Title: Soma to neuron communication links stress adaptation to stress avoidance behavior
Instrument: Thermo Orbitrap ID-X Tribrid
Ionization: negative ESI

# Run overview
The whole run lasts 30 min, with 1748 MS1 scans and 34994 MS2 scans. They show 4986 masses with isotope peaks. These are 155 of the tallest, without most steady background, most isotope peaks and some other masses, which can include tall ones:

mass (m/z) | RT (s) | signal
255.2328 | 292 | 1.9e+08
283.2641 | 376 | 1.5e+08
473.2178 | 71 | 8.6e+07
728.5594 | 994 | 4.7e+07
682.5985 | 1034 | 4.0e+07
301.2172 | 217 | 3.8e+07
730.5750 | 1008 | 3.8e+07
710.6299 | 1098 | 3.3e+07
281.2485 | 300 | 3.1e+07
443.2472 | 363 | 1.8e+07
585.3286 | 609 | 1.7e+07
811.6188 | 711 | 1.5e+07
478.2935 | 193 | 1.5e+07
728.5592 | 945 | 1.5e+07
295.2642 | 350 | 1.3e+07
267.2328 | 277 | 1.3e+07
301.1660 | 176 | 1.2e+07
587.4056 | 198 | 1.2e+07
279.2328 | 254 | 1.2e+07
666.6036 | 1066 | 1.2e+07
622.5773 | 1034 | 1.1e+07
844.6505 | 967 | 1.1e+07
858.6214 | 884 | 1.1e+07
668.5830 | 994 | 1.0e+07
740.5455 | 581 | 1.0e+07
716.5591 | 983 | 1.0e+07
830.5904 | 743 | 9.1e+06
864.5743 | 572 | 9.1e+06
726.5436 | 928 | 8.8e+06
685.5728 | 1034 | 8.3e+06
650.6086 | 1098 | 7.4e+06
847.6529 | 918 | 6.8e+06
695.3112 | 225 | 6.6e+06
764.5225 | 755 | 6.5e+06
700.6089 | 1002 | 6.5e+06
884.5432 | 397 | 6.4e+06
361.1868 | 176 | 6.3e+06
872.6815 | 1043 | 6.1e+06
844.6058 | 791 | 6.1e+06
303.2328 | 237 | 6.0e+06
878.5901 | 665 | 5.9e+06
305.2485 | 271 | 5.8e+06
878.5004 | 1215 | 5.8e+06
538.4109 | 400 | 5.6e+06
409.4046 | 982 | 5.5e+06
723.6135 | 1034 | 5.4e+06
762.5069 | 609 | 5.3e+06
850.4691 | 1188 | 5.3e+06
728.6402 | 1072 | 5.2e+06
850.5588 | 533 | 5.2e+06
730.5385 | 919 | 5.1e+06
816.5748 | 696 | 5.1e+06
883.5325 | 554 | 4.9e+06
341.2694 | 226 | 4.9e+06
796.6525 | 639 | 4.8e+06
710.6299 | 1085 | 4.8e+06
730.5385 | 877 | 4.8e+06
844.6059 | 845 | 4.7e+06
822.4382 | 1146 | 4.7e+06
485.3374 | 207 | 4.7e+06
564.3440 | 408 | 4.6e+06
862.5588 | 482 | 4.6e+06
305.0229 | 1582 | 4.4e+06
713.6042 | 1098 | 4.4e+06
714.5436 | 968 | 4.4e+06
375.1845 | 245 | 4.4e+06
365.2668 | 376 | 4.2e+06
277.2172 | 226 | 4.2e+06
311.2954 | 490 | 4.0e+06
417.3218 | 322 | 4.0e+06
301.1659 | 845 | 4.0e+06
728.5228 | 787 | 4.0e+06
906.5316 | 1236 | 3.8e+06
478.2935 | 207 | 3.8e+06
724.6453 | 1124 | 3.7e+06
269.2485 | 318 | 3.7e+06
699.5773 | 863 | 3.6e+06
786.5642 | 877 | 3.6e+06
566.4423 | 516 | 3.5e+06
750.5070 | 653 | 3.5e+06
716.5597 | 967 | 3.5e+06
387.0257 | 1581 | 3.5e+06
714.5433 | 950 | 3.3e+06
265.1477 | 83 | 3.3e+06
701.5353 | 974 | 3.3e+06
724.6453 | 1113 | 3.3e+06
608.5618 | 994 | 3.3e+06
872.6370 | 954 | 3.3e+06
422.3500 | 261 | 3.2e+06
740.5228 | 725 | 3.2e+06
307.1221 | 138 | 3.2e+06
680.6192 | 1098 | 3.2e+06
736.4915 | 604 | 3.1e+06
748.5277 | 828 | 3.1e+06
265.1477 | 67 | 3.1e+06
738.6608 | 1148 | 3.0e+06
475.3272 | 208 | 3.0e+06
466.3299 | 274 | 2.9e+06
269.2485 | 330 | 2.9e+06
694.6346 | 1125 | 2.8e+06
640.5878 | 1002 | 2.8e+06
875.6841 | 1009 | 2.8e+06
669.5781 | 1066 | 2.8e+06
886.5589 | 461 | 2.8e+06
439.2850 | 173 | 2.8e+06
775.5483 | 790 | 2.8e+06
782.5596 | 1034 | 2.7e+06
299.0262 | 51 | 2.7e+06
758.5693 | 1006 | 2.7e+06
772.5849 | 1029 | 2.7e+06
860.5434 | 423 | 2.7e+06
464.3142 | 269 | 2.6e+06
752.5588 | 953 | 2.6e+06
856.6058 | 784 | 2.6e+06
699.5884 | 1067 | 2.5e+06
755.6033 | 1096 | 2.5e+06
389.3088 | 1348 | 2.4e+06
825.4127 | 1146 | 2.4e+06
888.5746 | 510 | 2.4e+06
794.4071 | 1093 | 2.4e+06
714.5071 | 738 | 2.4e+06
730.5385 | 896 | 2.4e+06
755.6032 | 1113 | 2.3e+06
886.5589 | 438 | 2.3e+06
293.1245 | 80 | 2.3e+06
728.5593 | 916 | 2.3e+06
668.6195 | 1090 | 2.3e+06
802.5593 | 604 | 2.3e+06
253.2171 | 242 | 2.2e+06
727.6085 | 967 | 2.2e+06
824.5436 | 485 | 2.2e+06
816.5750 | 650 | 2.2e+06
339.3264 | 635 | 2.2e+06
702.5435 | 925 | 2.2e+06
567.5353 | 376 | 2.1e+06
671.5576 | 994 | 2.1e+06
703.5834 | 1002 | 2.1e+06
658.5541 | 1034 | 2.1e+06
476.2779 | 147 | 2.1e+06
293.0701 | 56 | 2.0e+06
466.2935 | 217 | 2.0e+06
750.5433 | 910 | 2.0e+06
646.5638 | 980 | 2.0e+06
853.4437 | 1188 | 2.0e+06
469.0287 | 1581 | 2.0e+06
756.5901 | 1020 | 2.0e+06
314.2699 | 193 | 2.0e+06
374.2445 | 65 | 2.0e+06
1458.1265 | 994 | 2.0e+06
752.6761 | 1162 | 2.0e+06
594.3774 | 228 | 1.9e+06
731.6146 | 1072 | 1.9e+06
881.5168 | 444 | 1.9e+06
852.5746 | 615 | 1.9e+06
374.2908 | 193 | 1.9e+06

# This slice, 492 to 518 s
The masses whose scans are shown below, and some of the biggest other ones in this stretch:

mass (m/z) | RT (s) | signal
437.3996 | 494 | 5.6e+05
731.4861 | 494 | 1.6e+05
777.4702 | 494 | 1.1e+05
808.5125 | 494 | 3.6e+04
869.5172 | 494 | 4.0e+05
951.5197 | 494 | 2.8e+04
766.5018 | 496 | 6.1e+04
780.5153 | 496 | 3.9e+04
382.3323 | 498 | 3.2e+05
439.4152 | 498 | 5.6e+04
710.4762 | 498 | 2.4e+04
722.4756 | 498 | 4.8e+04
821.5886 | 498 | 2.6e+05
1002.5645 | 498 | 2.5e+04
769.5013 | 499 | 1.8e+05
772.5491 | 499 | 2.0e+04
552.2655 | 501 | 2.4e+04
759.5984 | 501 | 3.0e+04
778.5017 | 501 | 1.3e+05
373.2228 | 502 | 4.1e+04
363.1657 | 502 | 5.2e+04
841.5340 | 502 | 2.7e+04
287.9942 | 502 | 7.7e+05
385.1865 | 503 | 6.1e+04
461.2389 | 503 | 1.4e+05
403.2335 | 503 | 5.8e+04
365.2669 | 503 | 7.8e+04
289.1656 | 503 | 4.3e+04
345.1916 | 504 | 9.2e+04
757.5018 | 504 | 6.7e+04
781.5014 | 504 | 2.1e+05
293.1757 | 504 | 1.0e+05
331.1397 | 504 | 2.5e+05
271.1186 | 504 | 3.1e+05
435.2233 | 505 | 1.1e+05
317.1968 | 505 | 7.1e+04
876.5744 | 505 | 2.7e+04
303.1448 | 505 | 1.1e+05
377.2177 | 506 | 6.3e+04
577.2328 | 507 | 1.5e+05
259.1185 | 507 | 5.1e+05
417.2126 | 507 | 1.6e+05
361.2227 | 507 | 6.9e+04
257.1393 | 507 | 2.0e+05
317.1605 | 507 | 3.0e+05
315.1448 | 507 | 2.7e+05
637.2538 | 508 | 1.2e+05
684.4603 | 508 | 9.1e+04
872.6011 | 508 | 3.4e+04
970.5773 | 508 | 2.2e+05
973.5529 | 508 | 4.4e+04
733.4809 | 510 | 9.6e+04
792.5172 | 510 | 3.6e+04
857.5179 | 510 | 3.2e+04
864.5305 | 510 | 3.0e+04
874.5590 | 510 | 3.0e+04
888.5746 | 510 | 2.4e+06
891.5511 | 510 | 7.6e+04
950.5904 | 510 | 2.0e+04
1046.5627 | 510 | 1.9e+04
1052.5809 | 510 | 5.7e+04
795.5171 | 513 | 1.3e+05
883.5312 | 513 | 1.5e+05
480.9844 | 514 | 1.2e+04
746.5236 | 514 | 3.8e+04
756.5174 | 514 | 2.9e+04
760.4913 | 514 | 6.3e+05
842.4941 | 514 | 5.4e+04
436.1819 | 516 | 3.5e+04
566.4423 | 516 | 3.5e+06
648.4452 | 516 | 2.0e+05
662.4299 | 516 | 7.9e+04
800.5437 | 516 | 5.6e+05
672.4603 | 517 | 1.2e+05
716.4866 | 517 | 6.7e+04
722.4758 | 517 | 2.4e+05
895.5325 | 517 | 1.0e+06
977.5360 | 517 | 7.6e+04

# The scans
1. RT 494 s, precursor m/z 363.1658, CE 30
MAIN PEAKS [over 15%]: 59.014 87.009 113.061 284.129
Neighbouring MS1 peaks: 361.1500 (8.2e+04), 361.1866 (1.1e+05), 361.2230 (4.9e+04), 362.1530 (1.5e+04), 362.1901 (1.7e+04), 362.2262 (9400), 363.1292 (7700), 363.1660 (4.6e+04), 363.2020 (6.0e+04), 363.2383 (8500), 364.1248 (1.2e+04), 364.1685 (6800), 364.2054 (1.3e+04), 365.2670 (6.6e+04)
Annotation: Composition C16H27O9-; not identified further. This ion alone may not settle the call.
Annotated peaks: 113.061 C6H9O2- | 87.009 C3H3O3- | 59.014 C2H3O2-

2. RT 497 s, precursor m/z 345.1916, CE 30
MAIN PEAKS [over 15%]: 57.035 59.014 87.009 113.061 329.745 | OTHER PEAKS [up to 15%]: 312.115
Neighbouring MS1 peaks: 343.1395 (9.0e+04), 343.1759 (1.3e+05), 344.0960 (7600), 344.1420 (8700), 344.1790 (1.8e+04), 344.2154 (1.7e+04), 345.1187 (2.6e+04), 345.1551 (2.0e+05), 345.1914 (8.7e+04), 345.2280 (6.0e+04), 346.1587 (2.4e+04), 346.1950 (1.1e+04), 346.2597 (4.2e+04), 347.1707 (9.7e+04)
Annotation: Composition C17H29O7-; not identified further.
Annotated peaks: 113.061 C6H9O2- | 87.009 C3H3O3- | 59.014 C2H3O2- | 57.035 C3H5O-

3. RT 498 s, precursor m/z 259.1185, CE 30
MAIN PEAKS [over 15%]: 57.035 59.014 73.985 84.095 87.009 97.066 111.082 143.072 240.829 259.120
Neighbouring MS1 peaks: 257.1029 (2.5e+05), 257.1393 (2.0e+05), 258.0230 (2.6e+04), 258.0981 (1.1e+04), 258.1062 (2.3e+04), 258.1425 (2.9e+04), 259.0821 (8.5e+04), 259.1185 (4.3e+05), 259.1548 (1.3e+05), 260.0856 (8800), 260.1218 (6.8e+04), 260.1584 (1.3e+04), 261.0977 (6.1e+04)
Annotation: Composition C12H19O6-; not identified further.
Annotated peaks: 259.120 C12H19O6- precursor | 143.072 C7H11O3- (loss of C5H8O3) | 111.082 C7H11O- (loss of C5H8O5) | 97.066 C6H9O- (loss of C6H10O5) | 87.009 C3H3O3- (loss of C9H16O3) | 59.014 C2H3O2- | 57.035 C3H5O-

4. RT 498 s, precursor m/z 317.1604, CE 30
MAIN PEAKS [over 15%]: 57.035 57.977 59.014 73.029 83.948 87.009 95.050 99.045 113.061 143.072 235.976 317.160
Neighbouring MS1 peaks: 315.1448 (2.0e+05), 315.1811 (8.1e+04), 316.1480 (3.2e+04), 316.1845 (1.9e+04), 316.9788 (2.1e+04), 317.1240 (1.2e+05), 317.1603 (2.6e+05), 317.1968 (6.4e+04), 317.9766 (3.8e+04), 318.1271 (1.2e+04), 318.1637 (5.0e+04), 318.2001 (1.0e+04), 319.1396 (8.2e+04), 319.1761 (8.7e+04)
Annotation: Composition C15H25O7-; not identified further.
Annotated peaks: 317.160 C15H25O7- precursor | 143.072 C7H11O3- (loss of C8H14O4) | 113.061 C6H9O2- | 99.045 C5H7O2- | 95.050 C6H7O- | 87.009 C3H3O3- | 73.029 C3H5O2- | 59.014 C2H3O2- | 57.035 C3H5O-

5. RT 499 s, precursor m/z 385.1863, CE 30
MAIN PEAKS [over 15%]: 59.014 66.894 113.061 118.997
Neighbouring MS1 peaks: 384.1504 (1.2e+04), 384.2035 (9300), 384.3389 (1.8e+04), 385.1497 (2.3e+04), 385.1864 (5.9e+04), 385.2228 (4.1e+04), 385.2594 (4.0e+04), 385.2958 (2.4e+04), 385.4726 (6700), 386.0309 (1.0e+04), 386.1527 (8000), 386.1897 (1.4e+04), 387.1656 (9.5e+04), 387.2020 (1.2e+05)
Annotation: Tentative composition C19H29O8-. The spectrum may be mixed.
Annotated peaks: 113.061 C6H9O2- | 59.014 C2H3O2-

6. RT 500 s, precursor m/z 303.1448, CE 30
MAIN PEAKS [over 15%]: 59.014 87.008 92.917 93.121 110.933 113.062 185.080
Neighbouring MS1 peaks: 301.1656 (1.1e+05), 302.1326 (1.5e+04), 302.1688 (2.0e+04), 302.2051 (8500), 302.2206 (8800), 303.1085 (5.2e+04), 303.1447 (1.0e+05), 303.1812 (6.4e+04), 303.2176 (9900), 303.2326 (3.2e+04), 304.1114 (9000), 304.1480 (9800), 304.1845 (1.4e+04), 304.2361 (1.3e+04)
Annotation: Composition C14H23O7-; not identified further. This scan alone may not settle the call. The spectrum may be mixed.
Annotated peaks: 113.062 C6H9O2- (loss of C8H14O5) | 87.008 C3H3O3- | 59.014 C2H3O2-

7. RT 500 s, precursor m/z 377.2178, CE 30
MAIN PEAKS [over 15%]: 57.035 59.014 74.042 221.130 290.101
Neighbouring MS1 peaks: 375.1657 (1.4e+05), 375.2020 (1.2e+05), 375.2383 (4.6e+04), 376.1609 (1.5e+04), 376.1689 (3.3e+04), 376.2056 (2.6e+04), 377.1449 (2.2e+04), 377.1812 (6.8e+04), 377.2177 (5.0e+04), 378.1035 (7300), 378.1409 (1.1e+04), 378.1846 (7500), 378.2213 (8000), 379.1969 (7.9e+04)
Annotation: Tentative composition C18H33O8-. This scan alone may not settle the call. The spectrum may be mixed.

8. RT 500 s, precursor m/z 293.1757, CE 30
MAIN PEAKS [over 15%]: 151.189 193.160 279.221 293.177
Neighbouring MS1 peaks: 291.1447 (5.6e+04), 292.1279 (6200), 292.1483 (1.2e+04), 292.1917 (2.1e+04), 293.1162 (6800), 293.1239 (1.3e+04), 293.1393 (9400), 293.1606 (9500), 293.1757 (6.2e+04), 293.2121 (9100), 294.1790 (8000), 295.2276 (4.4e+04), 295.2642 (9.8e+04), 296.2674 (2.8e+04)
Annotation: Tentative composition C17H25O4-.
Annotated peaks: 293.177 C17H25O4- precursor | 193.160 C13H21O- (loss of C4H4O3)

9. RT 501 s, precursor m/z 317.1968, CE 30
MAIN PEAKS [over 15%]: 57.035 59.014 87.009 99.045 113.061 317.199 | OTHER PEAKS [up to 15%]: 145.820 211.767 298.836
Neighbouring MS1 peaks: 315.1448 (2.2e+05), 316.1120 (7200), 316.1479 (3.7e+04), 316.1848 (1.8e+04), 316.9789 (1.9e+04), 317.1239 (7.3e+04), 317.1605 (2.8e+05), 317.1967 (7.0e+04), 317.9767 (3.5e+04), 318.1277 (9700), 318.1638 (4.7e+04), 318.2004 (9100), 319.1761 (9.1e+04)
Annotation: Composition C16H29O6-; not identified further.
Annotated peaks: 317.199 C16H29O6- precursor | 113.061 C6H9O2- | 99.045 C5H7O2- | 87.009 C3H3O3- | 59.014 C2H3O2- | 57.035 C3H5O-

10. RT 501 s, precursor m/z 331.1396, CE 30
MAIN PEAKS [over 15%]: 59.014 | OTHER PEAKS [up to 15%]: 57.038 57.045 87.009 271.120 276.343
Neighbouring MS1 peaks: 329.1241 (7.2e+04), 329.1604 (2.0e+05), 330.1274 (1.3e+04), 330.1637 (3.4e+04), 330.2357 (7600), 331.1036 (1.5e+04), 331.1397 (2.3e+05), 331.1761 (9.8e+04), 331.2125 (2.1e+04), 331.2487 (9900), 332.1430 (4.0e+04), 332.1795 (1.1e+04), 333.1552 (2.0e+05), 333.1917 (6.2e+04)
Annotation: Composition C15H23O8-; not identified further.
Annotated peaks: 87.009 C3H3O3- | 59.014 C2H3O2-

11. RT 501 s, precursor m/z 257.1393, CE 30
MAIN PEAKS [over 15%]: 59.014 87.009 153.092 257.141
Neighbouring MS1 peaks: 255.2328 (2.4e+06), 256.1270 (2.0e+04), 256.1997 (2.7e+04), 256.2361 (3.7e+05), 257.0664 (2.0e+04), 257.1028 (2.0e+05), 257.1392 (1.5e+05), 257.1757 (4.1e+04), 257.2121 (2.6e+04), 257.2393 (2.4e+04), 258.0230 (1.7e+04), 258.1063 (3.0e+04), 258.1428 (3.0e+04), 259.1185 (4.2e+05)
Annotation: Composition C13H21O5-; not identified further.
Annotated peaks: 257.141 C13H21O5- precursor | 153.092 C9H13O2- (loss of C4H8O3) | 87.009 C3H3O3- (loss of C10H18O2) | 59.014 C2H3O2- (loss of C11H18O3)

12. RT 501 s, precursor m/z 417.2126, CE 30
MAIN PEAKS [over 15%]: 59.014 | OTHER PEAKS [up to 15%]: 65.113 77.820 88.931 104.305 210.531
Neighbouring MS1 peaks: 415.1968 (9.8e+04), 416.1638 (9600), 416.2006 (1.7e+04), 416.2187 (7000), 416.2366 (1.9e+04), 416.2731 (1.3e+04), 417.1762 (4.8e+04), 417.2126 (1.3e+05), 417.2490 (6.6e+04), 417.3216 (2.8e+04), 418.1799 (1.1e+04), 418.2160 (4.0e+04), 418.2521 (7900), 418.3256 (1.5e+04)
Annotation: Composition C20H33O9-; not identified further. This scan alone may not settle the call. The spectrum may be mixed.
Annotated peaks: 59.014 C2H3O2-

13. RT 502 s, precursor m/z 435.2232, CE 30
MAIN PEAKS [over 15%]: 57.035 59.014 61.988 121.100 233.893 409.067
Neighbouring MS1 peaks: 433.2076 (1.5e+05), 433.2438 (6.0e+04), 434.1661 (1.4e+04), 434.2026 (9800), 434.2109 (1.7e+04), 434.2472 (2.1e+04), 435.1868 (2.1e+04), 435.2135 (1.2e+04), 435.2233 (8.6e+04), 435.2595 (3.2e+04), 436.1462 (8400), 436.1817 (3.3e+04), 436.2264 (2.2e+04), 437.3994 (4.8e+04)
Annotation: Tentative composition C20H35O10-. This scan alone may not settle the call. Much of the strong signal is not assigned to this ion.

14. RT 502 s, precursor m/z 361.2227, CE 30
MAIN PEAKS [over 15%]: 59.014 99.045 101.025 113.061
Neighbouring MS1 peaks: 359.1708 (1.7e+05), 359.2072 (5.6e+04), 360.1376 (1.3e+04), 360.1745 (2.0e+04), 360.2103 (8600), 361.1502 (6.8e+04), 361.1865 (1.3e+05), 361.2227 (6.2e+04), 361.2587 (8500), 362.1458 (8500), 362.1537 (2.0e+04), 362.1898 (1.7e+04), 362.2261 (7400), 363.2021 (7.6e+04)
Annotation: Composition C18H33O7-; not identified further.
Annotated peaks: 113.061 C6H9O2- | 101.025 C4H5O3- | 99.045 C5H7O2- | 59.014 C2H3O2-

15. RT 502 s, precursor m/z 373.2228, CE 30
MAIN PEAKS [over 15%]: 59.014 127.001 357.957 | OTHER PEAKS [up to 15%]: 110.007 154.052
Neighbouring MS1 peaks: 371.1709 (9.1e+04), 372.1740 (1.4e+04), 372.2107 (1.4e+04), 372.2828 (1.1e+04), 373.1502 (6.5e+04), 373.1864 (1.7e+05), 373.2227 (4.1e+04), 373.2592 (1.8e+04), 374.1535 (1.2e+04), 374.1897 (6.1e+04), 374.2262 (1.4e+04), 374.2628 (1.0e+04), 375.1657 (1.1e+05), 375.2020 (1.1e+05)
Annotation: Composition C19H33O7-; not identified further. This scan alone may not settle the call. The spectrum may be mixed.
Annotated peaks: 59.014 C2H3O2-

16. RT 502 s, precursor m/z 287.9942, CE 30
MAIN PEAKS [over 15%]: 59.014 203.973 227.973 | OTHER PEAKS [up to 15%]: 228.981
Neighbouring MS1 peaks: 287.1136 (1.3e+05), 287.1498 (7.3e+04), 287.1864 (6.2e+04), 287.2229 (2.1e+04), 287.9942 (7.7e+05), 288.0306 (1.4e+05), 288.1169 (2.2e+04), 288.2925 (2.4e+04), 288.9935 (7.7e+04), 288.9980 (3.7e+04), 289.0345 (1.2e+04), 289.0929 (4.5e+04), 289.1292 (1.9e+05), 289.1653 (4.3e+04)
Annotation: Formula candidates: C8H8N3O5P2-, score 0.68; C6H11NO8PS-, score 0.19. The first would be C8H9N3O5P2 as [M-H]-. Assuming C8H8N3O5P2-: fragment formulas: 227.973 C6H4N3O3P2-, 203.973 C4H4N3O3P2-, 59.014 C2H3O2-. Precursor loses C2H4O2 to 227.973.

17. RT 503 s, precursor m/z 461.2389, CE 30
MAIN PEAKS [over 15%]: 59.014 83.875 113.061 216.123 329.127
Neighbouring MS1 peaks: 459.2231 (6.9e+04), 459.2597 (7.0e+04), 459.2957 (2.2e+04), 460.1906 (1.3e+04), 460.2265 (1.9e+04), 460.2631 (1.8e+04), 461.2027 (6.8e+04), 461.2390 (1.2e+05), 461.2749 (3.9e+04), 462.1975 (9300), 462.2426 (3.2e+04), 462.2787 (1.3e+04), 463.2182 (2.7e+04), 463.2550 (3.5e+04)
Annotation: Composition C22H37O10-; not identified further. This scan alone may not settle the call.
Annotated peaks: 113.061 C6H9O2- | 59.014 C2H3O2-

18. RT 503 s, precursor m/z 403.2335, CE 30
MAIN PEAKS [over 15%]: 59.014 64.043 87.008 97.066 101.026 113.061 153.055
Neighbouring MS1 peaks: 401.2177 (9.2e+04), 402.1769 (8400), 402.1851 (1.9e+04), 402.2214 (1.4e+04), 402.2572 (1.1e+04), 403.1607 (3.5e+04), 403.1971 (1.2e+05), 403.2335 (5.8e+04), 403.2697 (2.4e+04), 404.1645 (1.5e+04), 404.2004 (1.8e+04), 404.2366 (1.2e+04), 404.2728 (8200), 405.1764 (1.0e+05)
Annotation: Composition C20H35O8-; not identified further.
Annotated peaks: 153.055 C8H9O3- | 113.061 C6H9O2- | 97.066 C6H9O- | 87.008 C3H3O3- | 59.014 C2H3O2-

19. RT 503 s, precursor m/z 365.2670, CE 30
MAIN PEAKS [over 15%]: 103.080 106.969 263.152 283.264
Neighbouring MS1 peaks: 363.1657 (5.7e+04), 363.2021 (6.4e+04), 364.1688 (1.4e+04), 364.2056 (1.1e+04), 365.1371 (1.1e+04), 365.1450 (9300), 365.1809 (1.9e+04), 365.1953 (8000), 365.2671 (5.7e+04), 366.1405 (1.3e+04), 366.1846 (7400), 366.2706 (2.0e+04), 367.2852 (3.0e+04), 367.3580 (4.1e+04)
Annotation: Tentative composition C20H38NaO4-. This ion alone may not settle the call.
Annotated peaks: 283.264 C18H35O2- (loss of C2H3NaO2)

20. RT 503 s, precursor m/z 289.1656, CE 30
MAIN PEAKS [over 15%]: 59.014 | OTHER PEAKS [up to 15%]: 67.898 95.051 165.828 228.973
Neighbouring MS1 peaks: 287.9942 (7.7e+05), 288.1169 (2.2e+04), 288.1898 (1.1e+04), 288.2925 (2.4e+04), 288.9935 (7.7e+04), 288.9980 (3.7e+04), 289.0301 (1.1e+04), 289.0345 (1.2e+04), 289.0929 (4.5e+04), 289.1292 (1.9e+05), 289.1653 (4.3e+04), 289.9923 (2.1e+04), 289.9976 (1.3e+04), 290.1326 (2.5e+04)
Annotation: Tentative composition C14H25O6-. The spectrum may be mixed.
Annotated peaks: 95.051 C6H7O- (loss of C8H18O5) | 59.014 C2H3O2-

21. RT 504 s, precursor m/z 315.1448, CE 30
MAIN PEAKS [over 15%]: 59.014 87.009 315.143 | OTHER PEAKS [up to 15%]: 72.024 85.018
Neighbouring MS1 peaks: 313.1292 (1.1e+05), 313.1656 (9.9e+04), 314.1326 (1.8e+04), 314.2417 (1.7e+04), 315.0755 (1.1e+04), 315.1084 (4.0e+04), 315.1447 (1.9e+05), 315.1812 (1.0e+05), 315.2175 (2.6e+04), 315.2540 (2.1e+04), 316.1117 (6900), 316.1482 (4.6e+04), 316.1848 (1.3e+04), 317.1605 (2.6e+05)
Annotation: Tentative composition C15H23O7-. This scan alone may not settle the call. The spectrum may be mixed.
Annotated peaks: 315.143 C15H23O7- precursor | 87.009 C3H3O3- | 59.014 C2H3O2-

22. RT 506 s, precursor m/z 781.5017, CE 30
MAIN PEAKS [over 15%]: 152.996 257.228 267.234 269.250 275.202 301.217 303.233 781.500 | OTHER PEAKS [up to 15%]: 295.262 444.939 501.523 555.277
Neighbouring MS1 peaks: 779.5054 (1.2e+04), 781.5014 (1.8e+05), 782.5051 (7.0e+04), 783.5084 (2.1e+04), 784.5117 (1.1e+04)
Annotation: [M-H]- of PG 17:1_20:4, C43H75O10P (rule-based lipid annotation).
Annotated peaks: 781.500 C43H74O10P- precursor | 303.233 C20H31O2- | 301.217 C20H29O2- | 275.202 C18H27O2- | 257.228 C19H29- | 152.996 C3H6O5P-

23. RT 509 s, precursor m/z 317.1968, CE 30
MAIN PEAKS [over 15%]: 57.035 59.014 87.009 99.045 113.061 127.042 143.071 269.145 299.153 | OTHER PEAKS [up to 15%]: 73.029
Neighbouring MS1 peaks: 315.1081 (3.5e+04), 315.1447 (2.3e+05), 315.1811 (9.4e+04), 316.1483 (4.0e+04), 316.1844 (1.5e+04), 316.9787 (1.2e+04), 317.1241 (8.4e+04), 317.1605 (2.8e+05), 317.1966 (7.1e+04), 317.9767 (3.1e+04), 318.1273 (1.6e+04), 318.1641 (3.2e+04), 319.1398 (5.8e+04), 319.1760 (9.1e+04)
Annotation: Composition C16H29O6-; not identified further.
Annotated peaks: 143.071 C7H11O3- (loss of C9H18O3) | 113.061 C6H9O2- | 99.045 C5H7O2- | 87.009 C3H3O3- | 73.029 C3H5O2- | 59.014 C2H3O2- | 57.035 C3H5O-

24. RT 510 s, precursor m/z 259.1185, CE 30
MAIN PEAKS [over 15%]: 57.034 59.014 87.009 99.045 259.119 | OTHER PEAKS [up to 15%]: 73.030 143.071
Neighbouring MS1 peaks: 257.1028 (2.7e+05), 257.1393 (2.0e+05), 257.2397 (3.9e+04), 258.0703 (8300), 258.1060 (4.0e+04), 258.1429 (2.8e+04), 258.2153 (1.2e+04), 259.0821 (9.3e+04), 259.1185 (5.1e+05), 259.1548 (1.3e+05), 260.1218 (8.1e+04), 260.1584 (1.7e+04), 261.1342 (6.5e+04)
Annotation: Composition C12H19O6-; not identified further.
Annotated peaks: 259.119 C12H19O6- precursor | 143.071 C7H11O3- (loss of C5H8O3) | 99.045 C5H7O2- (loss of C7H12O4) | 87.009 C3H3O3- (loss of C9H16O3) | 73.030 C3H5O2- (loss of C9H14O4) | 59.014 C2H3O2- | 57.034 C3H5O-

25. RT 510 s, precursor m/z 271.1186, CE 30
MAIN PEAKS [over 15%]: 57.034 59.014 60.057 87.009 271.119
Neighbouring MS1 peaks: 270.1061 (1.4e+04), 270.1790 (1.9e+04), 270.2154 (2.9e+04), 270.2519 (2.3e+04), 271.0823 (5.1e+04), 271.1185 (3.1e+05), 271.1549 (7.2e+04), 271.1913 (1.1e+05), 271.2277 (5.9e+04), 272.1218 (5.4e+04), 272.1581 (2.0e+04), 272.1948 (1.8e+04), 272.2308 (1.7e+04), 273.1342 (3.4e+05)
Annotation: Composition C13H19O6-; not identified further.
Annotated peaks: 271.119 C13H19O6- precursor | 87.009 C3H3O3- (loss of C10H16O3) | 59.014 C2H3O2- | 57.034 C3H5O-

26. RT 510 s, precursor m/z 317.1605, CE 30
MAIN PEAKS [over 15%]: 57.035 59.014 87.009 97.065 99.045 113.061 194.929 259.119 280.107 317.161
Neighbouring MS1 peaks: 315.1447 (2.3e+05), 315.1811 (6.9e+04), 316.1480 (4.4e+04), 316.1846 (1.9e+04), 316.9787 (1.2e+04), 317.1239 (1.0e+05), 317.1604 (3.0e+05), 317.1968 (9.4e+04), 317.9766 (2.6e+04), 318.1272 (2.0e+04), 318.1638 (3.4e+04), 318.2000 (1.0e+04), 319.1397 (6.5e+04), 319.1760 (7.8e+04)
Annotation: Composition C15H25O7-; not identified further.
Annotated peaks: 317.161 C15H25O7- precursor | 259.119 C12H19O6- (loss of C3H6O) | 113.061 C6H9O2- | 99.045 C5H7O2- | 97.065 C6H9O- | 87.009 C3H3O3- | 59.014 C2H3O2- | 57.035 C3H5O-

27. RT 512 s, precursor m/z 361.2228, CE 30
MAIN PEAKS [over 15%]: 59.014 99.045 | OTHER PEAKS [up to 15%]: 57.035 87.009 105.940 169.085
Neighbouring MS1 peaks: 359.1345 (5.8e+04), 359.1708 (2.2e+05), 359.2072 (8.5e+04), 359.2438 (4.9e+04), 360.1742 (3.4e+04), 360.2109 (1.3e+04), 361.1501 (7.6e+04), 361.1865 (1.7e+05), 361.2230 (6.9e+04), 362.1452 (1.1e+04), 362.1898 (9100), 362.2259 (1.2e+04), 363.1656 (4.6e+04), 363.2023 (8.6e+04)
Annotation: Composition C18H33O7-; not identified further.
Annotated peaks: 99.045 C5H7O2- | 87.009 C3H3O3- | 59.014 C2H3O2- | 57.035 C3H5O-

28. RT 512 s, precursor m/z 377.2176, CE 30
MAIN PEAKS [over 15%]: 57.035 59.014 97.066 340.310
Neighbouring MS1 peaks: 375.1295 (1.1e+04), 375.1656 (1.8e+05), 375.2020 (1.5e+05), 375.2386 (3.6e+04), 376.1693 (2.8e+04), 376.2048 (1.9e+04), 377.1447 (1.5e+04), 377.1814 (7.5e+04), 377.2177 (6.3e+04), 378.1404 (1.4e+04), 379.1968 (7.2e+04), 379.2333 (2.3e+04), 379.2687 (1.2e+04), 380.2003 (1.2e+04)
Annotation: Composition C18H33O8-; not identified further.
Annotated peaks: 97.066 C6H9O- | 59.014 C2H3O2- | 57.035 C3H5O-

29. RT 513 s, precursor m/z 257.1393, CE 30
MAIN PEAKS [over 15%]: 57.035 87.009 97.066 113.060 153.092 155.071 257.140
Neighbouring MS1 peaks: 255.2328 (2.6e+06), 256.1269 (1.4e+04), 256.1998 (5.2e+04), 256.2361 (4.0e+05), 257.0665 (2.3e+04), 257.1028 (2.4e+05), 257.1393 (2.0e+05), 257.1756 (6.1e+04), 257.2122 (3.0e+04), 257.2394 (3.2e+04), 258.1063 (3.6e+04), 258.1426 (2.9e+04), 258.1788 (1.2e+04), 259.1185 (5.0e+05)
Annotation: Composition C13H21O5-; not identified further.
Annotated peaks: 257.140 C13H21O5- precursor | 155.071 C8H11O3- (loss of C5H10O2) | 153.092 C9H13O2- (loss of C4H8O3) | 113.060 C6H9O2- (loss of C7H12O3) | 97.066 C6H9O- (loss of C7H12O4) | 87.009 C3H3O3- (loss of C10H18O2) | 57.035 C3H5O-

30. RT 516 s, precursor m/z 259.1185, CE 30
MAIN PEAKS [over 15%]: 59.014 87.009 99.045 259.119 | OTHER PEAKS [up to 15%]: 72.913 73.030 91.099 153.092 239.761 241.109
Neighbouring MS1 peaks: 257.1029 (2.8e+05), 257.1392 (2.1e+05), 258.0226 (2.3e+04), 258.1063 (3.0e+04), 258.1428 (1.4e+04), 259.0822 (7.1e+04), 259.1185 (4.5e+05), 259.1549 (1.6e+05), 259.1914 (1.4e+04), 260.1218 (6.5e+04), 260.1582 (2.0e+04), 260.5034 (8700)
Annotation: Composition C12H19O6-; not identified further.
Annotated peaks: 259.119 C12H19O6- precursor | 241.109 C12H17O5- (loss of H2O) | 153.092 C9H13O2- (loss of C3H6O4) | 99.045 C5H7O2- (loss of C7H12O4) | 87.009 C3H3O3- (loss of C9H16O3) | 73.030 C3H5O2- (loss of C9H14O4) | 59.014 C2H3O2-

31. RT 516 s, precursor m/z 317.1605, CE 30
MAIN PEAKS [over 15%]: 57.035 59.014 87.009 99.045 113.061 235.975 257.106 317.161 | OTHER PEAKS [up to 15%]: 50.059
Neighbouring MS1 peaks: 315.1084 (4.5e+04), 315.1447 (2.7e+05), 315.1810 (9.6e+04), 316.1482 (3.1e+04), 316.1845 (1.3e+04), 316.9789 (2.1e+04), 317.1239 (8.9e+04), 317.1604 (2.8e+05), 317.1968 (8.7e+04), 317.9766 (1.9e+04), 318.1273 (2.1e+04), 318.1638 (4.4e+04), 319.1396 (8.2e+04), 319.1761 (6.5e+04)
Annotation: Composition C15H25O7-; not identified further.
Annotated peaks: 317.161 C15H25O7- precursor | 113.061 C6H9O2- | 99.045 C5H7O2- | 87.009 C3H3O3- | 59.014 C2H3O2- | 57.035 C3H5O-

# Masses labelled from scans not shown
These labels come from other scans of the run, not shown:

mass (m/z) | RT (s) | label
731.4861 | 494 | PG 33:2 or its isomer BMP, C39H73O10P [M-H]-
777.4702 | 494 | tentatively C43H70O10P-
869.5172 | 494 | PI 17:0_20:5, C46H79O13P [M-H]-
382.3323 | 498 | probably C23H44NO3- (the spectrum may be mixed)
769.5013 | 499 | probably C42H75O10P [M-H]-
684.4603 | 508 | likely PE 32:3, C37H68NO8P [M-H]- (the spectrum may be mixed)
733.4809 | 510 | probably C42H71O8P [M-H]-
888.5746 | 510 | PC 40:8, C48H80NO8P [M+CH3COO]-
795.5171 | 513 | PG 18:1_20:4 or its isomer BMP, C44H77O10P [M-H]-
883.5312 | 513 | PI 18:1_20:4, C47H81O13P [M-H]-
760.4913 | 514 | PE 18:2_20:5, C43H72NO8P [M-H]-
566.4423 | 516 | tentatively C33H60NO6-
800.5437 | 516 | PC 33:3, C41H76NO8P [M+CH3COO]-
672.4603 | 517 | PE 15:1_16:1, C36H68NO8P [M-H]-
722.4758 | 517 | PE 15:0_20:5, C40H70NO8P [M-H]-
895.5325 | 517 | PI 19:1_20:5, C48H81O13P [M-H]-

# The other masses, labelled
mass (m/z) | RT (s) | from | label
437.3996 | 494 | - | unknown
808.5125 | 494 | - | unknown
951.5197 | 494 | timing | probably [M-H+CH3COONa]- of the molecule that gives 869.5172 (PI 17:0_20:5)
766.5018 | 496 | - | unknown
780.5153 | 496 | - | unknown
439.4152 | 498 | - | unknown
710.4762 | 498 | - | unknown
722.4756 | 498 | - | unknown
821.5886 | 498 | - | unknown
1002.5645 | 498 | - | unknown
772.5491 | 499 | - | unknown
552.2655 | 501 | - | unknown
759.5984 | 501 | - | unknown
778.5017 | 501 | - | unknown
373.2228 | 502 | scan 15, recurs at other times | probably C19H33O7- (the spectrum may be mixed) (perhaps background, or a peak's tail)
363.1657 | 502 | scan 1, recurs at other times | probably C16H27O9- (perhaps background, or a peak's tail)
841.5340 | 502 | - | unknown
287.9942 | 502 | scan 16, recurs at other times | unknown (perhaps background, or a peak's tail)
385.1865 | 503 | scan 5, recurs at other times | tentatively C19H29O8- (the spectrum may be mixed) (perhaps background, or a peak's tail)
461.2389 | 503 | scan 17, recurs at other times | probably C22H37O10- (perhaps background, or a peak's tail)
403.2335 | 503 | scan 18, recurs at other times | C20H35O8- (perhaps background, or a peak's tail)
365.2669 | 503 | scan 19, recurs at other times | tentatively C20H38NaO4- (perhaps background, or a peak's tail)
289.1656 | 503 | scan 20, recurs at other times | tentatively C14H25O6- (the spectrum may be mixed) (perhaps background, or a peak's tail)
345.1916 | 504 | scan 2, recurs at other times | C17H29O7- (perhaps background, or a peak's tail)
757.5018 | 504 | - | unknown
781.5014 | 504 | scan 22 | PG 17:1_20:4 or its isomer BMP, C43H75O10P [M-H]-
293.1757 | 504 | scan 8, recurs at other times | tentatively C17H25O4- (perhaps background, or a peak's tail)
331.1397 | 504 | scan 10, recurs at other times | C15H23O8- (perhaps background, or a peak's tail)
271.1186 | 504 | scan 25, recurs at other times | C13H19O6- (perhaps background, or a peak's tail)
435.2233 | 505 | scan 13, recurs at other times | tentatively C20H35O10- (the spectrum may be mixed) (perhaps background, or a peak's tail)
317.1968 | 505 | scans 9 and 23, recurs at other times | C16H29O6- (perhaps background, or a peak's tail)
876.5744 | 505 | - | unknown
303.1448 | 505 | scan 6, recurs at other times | probably C14H23O7- (the spectrum may be mixed) (perhaps background, or a peak's tail)
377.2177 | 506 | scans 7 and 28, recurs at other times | tentatively C18H33O8- (the spectrum may be mixed) (perhaps background, or a peak's tail)
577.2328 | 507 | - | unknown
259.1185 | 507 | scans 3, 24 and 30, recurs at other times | C12H19O6- (perhaps background, or a peak's tail)
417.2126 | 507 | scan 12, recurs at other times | probably C20H33O9- (the spectrum may be mixed) (perhaps background, or a peak's tail)
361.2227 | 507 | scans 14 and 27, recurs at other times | C18H33O7- (perhaps background, or a peak's tail)
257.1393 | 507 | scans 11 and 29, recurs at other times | C13H21O5- (perhaps background, or a peak's tail)
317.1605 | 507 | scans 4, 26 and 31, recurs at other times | C15H25O7- (perhaps background, or a peak's tail)
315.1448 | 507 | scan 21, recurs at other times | tentatively C15H23O7- (the spectrum may be mixed) (perhaps background, or a peak's tail)
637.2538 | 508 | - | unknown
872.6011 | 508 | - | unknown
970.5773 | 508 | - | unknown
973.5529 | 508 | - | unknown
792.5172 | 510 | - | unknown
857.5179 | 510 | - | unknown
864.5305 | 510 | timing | probably [M+Cl]- of the molecule that gives 888.5746 (PC 40:8)
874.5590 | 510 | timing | probably [M+HCOO]- of the molecule that gives 888.5746 (PC 40:8)
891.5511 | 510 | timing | probably [M+NO3]- of the molecule that gives 888.5746 (PC 40:8)
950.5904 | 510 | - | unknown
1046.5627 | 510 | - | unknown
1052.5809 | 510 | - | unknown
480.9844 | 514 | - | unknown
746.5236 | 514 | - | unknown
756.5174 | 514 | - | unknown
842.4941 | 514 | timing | probably [M-H+CH3COONa]- of the molecule that gives 760.4913 (PE 18:2_20:5)
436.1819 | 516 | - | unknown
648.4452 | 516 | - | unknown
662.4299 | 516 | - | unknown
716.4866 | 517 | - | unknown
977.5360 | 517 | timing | probably [M-H+CH3COONa]- of the molecule that gives 895.5325 (PI 19:1_20:5)

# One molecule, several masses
- At 494 s, 2 masses probably come from one molecule, PI 17:0_20:5 (C46H79O13P): 869.5172 [M-H]- and 951.5197 [M-H+CH3COONa]-.
- At 510 s, 4 masses probably come from one molecule, PC 40:8 (C48H80NO8P): 888.5746 [M+CH3COO]-, 874.5590 [M+HCOO]-, 864.5305 [M+Cl]- and 891.5511 [M+NO3]-.
- At 514 s, 2 masses probably come from one molecule, PE 18:2_20:5 (C43H72NO8P): 760.4913 [M-H]- and 842.4941 [M-H+CH3COONa]-.
- At 517 s, 2 masses probably come from one molecule, PI 19:1_20:5 (C48H81O13P): 895.5325 [M-H]- and 977.5360 [M-H+CH3COONa]-.